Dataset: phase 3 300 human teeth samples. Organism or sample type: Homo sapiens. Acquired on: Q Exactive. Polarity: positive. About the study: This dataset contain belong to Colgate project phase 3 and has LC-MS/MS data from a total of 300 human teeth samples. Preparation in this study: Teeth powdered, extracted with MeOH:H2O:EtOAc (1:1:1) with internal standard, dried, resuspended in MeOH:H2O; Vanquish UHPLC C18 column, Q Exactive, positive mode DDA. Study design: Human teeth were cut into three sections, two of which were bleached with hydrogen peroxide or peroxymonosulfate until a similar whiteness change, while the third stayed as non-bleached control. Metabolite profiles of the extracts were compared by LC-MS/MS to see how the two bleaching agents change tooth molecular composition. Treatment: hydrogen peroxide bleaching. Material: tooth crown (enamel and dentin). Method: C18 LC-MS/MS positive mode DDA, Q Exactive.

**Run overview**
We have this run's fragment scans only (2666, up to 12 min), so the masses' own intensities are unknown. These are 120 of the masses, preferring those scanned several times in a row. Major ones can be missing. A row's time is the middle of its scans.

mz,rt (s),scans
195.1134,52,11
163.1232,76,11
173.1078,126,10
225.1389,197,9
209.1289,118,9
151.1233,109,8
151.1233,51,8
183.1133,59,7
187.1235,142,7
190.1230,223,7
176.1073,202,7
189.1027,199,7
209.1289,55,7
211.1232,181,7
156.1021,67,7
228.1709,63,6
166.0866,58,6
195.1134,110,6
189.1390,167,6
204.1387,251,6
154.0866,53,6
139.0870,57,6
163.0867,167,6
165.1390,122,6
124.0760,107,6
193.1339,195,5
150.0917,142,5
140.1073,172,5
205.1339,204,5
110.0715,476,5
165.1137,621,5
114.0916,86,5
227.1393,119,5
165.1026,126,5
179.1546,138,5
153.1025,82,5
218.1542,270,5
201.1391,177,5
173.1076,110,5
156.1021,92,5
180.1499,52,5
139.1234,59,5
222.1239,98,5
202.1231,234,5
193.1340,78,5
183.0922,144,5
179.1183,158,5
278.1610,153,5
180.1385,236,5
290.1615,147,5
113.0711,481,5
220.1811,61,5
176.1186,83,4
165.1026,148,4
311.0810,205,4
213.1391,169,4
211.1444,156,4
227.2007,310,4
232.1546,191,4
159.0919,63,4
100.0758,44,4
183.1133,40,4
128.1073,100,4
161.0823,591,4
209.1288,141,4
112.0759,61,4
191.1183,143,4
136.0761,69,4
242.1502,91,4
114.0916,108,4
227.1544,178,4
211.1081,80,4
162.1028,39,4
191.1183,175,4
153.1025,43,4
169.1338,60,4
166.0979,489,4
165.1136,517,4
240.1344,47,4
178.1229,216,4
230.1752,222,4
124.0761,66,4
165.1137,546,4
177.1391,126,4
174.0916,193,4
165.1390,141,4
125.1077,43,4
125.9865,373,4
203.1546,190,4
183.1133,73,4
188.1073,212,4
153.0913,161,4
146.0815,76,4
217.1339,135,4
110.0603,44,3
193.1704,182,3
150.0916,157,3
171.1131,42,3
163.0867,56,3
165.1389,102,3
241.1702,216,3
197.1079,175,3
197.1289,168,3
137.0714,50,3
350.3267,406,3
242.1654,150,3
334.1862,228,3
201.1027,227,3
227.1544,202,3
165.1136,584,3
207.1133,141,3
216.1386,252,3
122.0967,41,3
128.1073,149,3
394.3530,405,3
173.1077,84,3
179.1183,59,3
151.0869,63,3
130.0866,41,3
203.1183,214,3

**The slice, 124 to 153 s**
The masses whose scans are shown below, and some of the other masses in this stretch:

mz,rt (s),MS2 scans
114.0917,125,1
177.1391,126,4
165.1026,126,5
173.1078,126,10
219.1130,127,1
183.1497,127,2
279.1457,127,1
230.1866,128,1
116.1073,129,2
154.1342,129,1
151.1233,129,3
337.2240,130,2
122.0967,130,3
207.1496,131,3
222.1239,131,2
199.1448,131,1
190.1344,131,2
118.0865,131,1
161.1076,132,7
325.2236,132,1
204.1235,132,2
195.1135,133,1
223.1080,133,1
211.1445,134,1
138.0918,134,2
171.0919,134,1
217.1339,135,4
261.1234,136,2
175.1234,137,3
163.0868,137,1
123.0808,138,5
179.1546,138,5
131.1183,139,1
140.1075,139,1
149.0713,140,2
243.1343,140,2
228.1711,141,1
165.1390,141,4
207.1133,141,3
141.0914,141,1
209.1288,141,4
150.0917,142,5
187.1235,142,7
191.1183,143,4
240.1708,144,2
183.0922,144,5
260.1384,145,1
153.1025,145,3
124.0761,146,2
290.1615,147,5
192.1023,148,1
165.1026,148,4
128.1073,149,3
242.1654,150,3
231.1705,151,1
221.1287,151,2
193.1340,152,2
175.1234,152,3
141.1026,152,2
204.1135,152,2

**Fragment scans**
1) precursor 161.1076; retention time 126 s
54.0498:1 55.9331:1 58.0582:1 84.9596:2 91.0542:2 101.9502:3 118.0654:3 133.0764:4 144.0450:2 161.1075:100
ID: C10H13N2+; most likely C10H12N2 as [M+H]+. No structure assigned.
Fragment ions:
  161.1075: C10H13N2+ precursor
  133.0764: C8H9N2+
  118.0654: C8H8N+
  91.0542: C7H7+
Structure candidates for C10H12N2 [M+H]+, most likely first:
  0.26 tolazoline, c1ccc(CC2=NCCN2)cc1
  0.03 2,3,5,9b-tetrahydro-1H-pyrazolo[5,1-a]isoindole, c1ccc2c(c1)CN1NCCC21
  0.71 something else

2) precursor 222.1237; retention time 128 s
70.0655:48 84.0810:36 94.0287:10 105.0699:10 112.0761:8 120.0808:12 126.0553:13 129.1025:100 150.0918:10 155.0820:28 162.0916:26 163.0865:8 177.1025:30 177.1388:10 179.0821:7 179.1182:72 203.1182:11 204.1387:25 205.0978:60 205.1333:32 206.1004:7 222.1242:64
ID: The ion is C11H16N3O2+.
Fragment ions:
  222.1242: C11H16N3O2+ precursor
  205.0978: C11H13N2O2+
  179.1182: C10H15N2O+
  179.0821: C9H11N2O2+
  177.1025: C10H13N2O+
  163.0865: C9H11N2O+
  162.0916: C10H12NO+
  155.0820: C7H11N2O2+
  150.0918: C9H12NO+
  129.1025: C6H13N2O+
  126.0553: C6H8NO2+
  120.0808: C8H10N+
  112.0761: C6H10NO+
  105.0699: C8H9+
  94.0287: C5H4NO+
  84.0810: C5H10N+
  70.0655: C4H8N+

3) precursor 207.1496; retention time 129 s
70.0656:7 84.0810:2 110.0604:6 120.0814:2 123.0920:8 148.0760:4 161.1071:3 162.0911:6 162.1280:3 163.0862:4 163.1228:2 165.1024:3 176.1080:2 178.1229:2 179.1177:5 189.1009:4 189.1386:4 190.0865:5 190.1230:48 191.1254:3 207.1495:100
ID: The ion is C12H19N2O+.
Fragment ions:
  207.1495: C12H19N2O+ precursor
  190.1230: C12H16NO+
  189.1386: C12H17N2+
  179.1177: C10H15N2O+
  178.1229: C11H16NO+
  176.1080: C11H14NO+
  165.1024: C9H13N2O+
  163.1228: C10H15N2+
  163.0862: C9H11N2O+
  162.1280: C11H16N+
  162.0911: C10H12NO+
  161.1071: C10H13N2+
  148.0760: C9H10NO+
  123.0920: C7H11N2+
  120.0814: C8H10N+
  110.0604: C6H8NO+
  84.0810: C5H10N+
  70.0656: C4H8N+

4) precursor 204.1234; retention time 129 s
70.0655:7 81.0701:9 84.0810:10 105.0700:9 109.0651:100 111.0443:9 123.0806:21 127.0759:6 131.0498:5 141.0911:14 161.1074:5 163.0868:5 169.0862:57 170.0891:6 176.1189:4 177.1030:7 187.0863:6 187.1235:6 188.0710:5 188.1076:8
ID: C9H18NO4+; most likely C9H14O4 as [M+NH4]+. No structure assigned.
Fragment ions:
  169.0862: C9H13O3+
  141.0911: C8H13O2+
  127.0759: C7H11O2+
  123.0806: C8H11O+
  111.0443: C6H7O2+
  109.0651: C7H9O+
  105.0700: C8H9+
  81.0701: C6H9+
Structure candidates for C9H14O4 [M+NH4]+, most likely first:
  0.06 3-(2,2-dimethyl-5-oxooxolan-3-yl)propanoic acid, CC1(C)OC(=O)CC1CCC(=O)O
  0.04 3-hydroxy-5,5-dimethyl-3-(2-oxopropyl)oxolan-2-one, CC(=O)CC1(O)CC(C)(C)OC1=O
  0.90 something else

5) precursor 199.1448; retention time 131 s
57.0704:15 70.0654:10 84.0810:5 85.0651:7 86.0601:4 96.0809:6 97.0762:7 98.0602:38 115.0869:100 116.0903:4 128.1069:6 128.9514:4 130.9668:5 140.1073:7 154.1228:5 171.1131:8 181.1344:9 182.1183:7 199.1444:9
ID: The ion is C10H19N2O2+.
Fragment ions:
  199.1444: C10H19N2O2+ precursor
  182.1183: C10H16NO2+
  181.1344: C10H17N2O+
  171.1131: C8H15N2O2+
  154.1228: C9H16NO+
  140.1073: C8H14NO+
  128.1069: C7H14NO+
  115.0869: C5H11N2O+
  98.0602: C5H8NO+
  97.0762: C5H9N2+
  96.0809: C6H10N+
  86.0601: C4H8NO+
  85.0651: C5H9O+
  84.0810: C5H10N+
  70.0654: C4H8N+
  57.0704: C4H9+

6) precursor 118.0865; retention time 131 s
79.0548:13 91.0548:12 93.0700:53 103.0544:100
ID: Best ion formula, uncertain: C5H12NO2+. Some main peaks are unassigned, so the spectrum may be mixed.

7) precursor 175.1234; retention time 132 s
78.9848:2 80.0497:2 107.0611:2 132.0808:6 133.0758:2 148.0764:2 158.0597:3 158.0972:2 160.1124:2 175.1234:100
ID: C11H15N2+; most likely C11H14N2 as [M+H]+. No structure assigned.
Fragment ions:
  175.1234: C11H15N2+ precursor
  158.0972: C11H12N+
  133.0758: C8H9N2+
  132.0808: C9H10N+
  107.0611: C6H7N2+
  80.0497: C5H6N+
Structure candidates for C11H14N2 [M+H]+, most likely first:
  0.22 CC1C=CCC(c2ccccn2)N1
  0.17 spiro[1,2-dihydropyrrolo[3,2-c]pyridine-3,1'-cyclopentane], c1cc2c(cn1)C1(CCCC1)CN2
  0.07 5,6,8,9,10,10a-hexahydropyrrolo[2,1-a][2,6]naphthyridine, c1cc2c(cn1)CCN1CCCC21
  0.54 something else

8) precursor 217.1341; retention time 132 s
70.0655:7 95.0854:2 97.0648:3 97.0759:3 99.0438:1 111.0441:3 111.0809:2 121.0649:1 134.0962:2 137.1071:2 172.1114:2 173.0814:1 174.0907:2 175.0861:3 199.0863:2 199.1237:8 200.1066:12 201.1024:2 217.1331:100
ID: C13H17N2O+; most likely C13H16N2O as [M+H]+. No structure assigned.
Fragment ions:
  217.1331: C13H17N2O+ precursor
  201.1024: C12H13N2O+
  200.1066: C13H14NO+
  199.1237: C13H15N2+
  175.0861: C10H11N2O+
  137.1071: C8H13N2+
  134.0962: C9H12N+
  121.0649: C8H9O+
  111.0809: C7H11O+
  97.0759: C5H9N2+
  97.0648: C6H9O+
  95.0854: C7H11+
  70.0655: C4H8N+

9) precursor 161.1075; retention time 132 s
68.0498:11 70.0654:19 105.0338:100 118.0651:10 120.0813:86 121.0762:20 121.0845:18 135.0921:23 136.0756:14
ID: Best ion formula, uncertain: C10H13N2+.
Fragment ions:
  135.0921: C8H11N2+
  121.0762: C7H9N2+
  120.0813: C8H10N+
  118.0651: C8H8N+
  70.0654: C4H8N+
  68.0498: C4H6N+

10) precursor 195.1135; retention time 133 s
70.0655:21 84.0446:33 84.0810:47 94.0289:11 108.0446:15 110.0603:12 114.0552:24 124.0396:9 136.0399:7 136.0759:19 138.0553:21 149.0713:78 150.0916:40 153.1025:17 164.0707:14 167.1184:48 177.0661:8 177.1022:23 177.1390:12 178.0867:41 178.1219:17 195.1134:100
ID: The ion is C10H15N2O2+.
Fragment ions:
  195.1134: C10H15N2O2+ precursor
  178.0867: C10H12NO2+
  177.1022: C10H13N2O+
  167.1184: C9H15N2O+
  164.0707: C9H10NO2+
  153.1025: C8H13N2O+
  150.0916: C9H12NO+
  149.0713: C8H9N2O+
  138.0553: C7H8NO2+
  136.0759: C8H10NO+
  136.0399: C7H6NO2+
  124.0396: C6H6NO2+
  114.0552: C5H8NO2+
  110.0603: C6H8NO+
  108.0446: C6H6NO+
  94.0289: C5H4NO+
  84.0810: C5H10N+
  84.0446: C4H6NO+
  70.0655: C4H8N+

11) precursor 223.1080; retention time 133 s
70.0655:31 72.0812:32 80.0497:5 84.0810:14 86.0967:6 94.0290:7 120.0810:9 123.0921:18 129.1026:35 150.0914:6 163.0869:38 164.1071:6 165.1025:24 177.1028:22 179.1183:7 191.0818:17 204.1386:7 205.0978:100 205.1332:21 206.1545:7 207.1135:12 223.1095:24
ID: C11H15N2O3+; most likely C11H14N2O3 as [M+H]+. No structure assigned.
Fragment ions:
  223.1095: C11H15N2O3+ precursor
  205.0978: C11H13N2O2+
  191.0818: C10H11N2O2+
  179.1183: C10H15N2O+
  177.1028: C10H13N2O+
  165.1025: C9H13N2O+
  164.1071: C10H14NO+
  163.0869: C9H11N2O+
  150.0914: C9H12NO+
  123.0921: C7H11N2+
  120.0810: C8H10N+
  94.0290: C5H4NO+
  86.0967: C5H12N+
  84.0810: C5H10N+
  80.0497: C5H6N+
  72.0812: C4H10N+
  70.0655: C4H8N+

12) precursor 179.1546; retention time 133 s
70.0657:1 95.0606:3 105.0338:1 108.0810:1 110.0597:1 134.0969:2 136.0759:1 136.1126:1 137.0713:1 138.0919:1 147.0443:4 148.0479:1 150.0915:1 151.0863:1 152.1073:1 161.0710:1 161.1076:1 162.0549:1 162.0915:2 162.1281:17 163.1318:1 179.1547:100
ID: Best ion formula, uncertain: C11H19N2+.
Fragment ions:
  179.1547: C11H19N2+ precursor
  162.1281: C11H16N+
  136.1126: C9H14N+
  134.0969: C9H12N+
  108.0810: C7H10N+
  95.0606: C5H7N2+
  70.0657: C4H8N+

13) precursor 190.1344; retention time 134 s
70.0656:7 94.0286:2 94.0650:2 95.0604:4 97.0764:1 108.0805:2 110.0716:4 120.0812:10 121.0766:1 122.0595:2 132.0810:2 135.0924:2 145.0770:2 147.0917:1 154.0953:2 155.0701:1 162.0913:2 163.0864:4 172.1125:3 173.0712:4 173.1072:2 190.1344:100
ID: The ion is C11H16N3+. A better scan would help confirm this.
Fragment ions:
  190.1344: C11H16N3+ precursor
  173.1072: C11H13N2+
  147.0917: C9H11N2+
  145.0770: C9H9N2+
  135.0924: C8H11N2+
  132.0810: C9H10N+
  121.0766: C7H9N2+
  120.0812: C8H10N+
  110.0716: C5H8N3+
  108.0805: C7H10N+
  97.0764: C5H9N2+
  95.0604: C5H7N2+
  94.0650: C6H8N+
  70.0656: C4H8N+

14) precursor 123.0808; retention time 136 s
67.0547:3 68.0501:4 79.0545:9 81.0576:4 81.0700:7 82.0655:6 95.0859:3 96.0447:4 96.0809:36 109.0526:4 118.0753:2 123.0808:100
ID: C8H11O+; most likely C8H10O as [M+H]+. No structure assigned.

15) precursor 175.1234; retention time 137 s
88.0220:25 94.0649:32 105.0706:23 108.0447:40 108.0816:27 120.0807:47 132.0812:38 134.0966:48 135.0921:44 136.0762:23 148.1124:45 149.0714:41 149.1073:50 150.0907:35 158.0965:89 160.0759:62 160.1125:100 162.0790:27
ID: The ion is C11H15N2+.
Fragment ions:
  158.0965: C11H12N+
  149.1073: C9H13N2+
  148.1124: C10H14N+
  135.0921: C8H11N2+
  134.0966: C9H12N+
  132.0812: C9H10N+
  120.0807: C8H10N+
  108.0816: C7H10N+
  105.0706: C8H9+
  94.0649: C6H8N+

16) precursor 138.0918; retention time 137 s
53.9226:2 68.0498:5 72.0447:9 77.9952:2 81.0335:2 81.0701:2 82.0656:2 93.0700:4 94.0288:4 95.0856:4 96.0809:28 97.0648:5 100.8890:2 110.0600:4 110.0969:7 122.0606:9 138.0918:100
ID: The ion is C8H12NO+.
Fragment ions:
  138.0918: C8H12NO+ precursor
  122.0606: C7H8NO+
  110.0969: C7H12N+
  110.0600: C6H8NO+
  97.0648: C6H9O+
  96.0809: C6H10N+
  95.0856: C7H11+
  94.0288: C5H4NO+
  93.0700: C7H9+
  82.0656: C5H8N+
  81.0701: C6H9+
  81.0335: C5H5O+
  72.0447: C3H6NO+
  68.0498: C4H6N+
Structure candidates for C8H11NO [M+H]+, most likely first:
  0.15 2-Acetyl-1-ethylpyrrole, CCn1cccc1C(C)=O
  0.85 something else

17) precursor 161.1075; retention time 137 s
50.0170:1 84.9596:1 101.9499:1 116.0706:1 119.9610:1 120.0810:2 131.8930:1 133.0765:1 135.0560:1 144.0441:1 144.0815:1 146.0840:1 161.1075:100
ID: The ion is C10H13N2+.

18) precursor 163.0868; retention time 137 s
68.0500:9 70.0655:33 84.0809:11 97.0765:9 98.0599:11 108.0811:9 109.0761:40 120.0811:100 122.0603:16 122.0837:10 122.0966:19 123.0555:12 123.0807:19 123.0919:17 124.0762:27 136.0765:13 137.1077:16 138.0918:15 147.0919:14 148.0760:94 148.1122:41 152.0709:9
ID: The ion is C9H11N2O+.
Fragment ions:
  136.0765: C8H10NO+
  124.0762: C7H10NO+
  123.0807: C8H11O+
  123.0555: C6H7N2O+
  122.0603: C7H8NO+
  120.0811: C8H10N+
  109.0761: C6H9N2+
  108.0811: C7H10N+
  98.0599: C5H8NO+
  97.0765: C5H9N2+
  70.0655: C4H8N+
  68.0500: C4H6N+

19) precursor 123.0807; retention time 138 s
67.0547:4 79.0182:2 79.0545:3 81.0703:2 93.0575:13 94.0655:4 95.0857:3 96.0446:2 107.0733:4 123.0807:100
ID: C8H11O+; most likely C8H10O as [M+H]+. No structure assigned.

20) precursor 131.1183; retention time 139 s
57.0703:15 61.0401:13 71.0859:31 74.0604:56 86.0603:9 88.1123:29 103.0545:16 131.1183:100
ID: C6H15N2O+; most likely C6H14N2O as [M+H]+. No structure assigned. Likely class: Organic carbonic acids and derivatives.
Fragment ions:
  131.1183: C6H15N2O+ precursor
  88.1123: C5H14N+
  86.0603: C4H8NO+
  74.0604: C3H8NO+
  71.0859: C5H11+
  57.0703: C4H9+
Structure candidates for C6H14N2O [M+H]+, most likely first:
  0.21 pentylurea, CCCCCNC(N)=O
  0.04 3-methylbutylurea, CC(C)CCNC(N)=O
  0.75 something else

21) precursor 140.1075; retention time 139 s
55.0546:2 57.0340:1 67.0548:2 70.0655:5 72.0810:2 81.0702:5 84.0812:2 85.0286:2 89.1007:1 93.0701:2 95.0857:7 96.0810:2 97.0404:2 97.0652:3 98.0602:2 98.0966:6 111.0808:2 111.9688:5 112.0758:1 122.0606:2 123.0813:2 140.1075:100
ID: The ion is C8H14NO+.
Fragment ions:
  140.1075: C8H14NO+ precursor
  123.0813: C8H11O+
  112.0758: C6H10NO+
  111.0808: C7H11O+
  98.0966: C6H12N+
  98.0602: C5H8NO+
  97.0652: C6H9O+
  96.0810: C6H10N+
  95.0857: C7H11+
  93.0701: C7H9+
  84.0812: C5H10N+
  81.0702: C6H9+
  72.0810: C4H10N+
  70.0655: C4H8N+
  67.0548: C5H7+
  57.0340: C3H5O+
  55.0546: C4H7+

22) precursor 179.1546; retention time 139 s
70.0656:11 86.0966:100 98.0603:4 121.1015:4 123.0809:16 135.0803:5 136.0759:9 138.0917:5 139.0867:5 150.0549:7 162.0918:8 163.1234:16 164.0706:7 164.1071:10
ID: The ion is C11H19N2+. A better scan would help confirm this.
Fragment ions:
  163.1234: C10H15N2+
  121.1015: C9H13+
  86.0966: C5H12N+
  70.0656: C4H8N+

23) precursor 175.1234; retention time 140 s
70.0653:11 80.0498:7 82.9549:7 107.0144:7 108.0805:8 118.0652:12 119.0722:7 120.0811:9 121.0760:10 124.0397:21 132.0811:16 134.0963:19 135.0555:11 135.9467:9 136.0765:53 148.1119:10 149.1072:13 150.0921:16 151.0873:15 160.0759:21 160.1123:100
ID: Best ion formula, uncertain: C11H15N2+.

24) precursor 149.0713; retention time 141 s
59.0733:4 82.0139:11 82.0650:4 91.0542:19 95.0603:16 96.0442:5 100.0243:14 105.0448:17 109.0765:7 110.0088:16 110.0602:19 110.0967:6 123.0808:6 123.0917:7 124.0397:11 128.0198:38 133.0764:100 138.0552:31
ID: Best ion formula, uncertain: C8H9N2O+.

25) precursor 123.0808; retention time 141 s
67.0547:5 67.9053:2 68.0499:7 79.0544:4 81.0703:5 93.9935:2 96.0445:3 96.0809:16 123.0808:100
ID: C8H11O+; most likely C8H10O as [M+H]+. No structure assigned.

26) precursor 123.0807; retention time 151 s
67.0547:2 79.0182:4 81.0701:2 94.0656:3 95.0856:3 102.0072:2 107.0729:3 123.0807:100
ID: C8H11O+; most likely C8H10O as [M+H]+. No structure assigned.
Fragment ions:
  123.0807: C8H11O+ precursor
  95.0856: C7H11+
  81.0701: C6H9+
  79.0182: C5H3O+
  67.0547: C5H7+

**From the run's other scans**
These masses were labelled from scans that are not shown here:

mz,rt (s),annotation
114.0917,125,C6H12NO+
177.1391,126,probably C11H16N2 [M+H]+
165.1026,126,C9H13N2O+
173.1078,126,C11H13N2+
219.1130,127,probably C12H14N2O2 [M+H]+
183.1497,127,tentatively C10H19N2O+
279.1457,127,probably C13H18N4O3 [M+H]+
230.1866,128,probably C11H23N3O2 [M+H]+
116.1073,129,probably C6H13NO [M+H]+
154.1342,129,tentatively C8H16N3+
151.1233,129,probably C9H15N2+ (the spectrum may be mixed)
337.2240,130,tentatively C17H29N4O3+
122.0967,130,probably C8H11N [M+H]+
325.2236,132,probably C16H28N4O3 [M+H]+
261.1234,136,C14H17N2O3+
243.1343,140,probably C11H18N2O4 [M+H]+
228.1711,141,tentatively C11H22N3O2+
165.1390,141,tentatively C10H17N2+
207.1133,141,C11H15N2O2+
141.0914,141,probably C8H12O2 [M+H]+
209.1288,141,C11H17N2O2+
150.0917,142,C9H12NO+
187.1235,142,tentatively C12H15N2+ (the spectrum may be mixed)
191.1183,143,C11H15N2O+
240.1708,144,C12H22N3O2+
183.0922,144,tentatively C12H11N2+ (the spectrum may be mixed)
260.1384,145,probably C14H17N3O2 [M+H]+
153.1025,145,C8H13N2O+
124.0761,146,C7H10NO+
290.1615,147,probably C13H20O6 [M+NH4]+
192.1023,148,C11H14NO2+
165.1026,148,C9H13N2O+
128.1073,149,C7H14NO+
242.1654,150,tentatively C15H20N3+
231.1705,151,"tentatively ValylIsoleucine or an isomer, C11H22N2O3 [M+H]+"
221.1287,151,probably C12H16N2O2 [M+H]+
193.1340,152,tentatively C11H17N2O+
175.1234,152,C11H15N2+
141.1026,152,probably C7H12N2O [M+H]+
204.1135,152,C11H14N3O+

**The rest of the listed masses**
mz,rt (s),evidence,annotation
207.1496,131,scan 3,C12H19N2O+
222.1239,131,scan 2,C11H16N3O2+
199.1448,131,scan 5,C10H19N2O2+
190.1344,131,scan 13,probably C11H16N3+
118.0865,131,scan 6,tentatively C5H12NO2+ (the spectrum may be mixed)
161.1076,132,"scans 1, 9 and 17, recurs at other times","probably C10H12N2 [M+H]+ (perhaps background, or a peak's tail)"
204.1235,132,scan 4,probably C9H14O4 [M+NH4]+
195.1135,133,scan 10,C10H15N2O2+
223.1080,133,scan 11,probably C11H14N2O3 [M+H]+
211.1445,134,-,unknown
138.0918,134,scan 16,C8H12NO+
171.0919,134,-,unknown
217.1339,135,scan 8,probably C13H16N2O [M+H]+
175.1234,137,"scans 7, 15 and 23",probably C11H14N2 [M+H]+
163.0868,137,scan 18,C9H11N2O+
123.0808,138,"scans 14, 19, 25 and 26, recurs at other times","probably C8H10O [M+H]+ (perhaps background, or a peak's tail)"
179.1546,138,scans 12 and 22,tentatively C11H19N2+
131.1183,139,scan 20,probably C6H14N2O [M+H]+
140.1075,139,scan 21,C8H14NO+
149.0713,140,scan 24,tentatively C8H9N2O+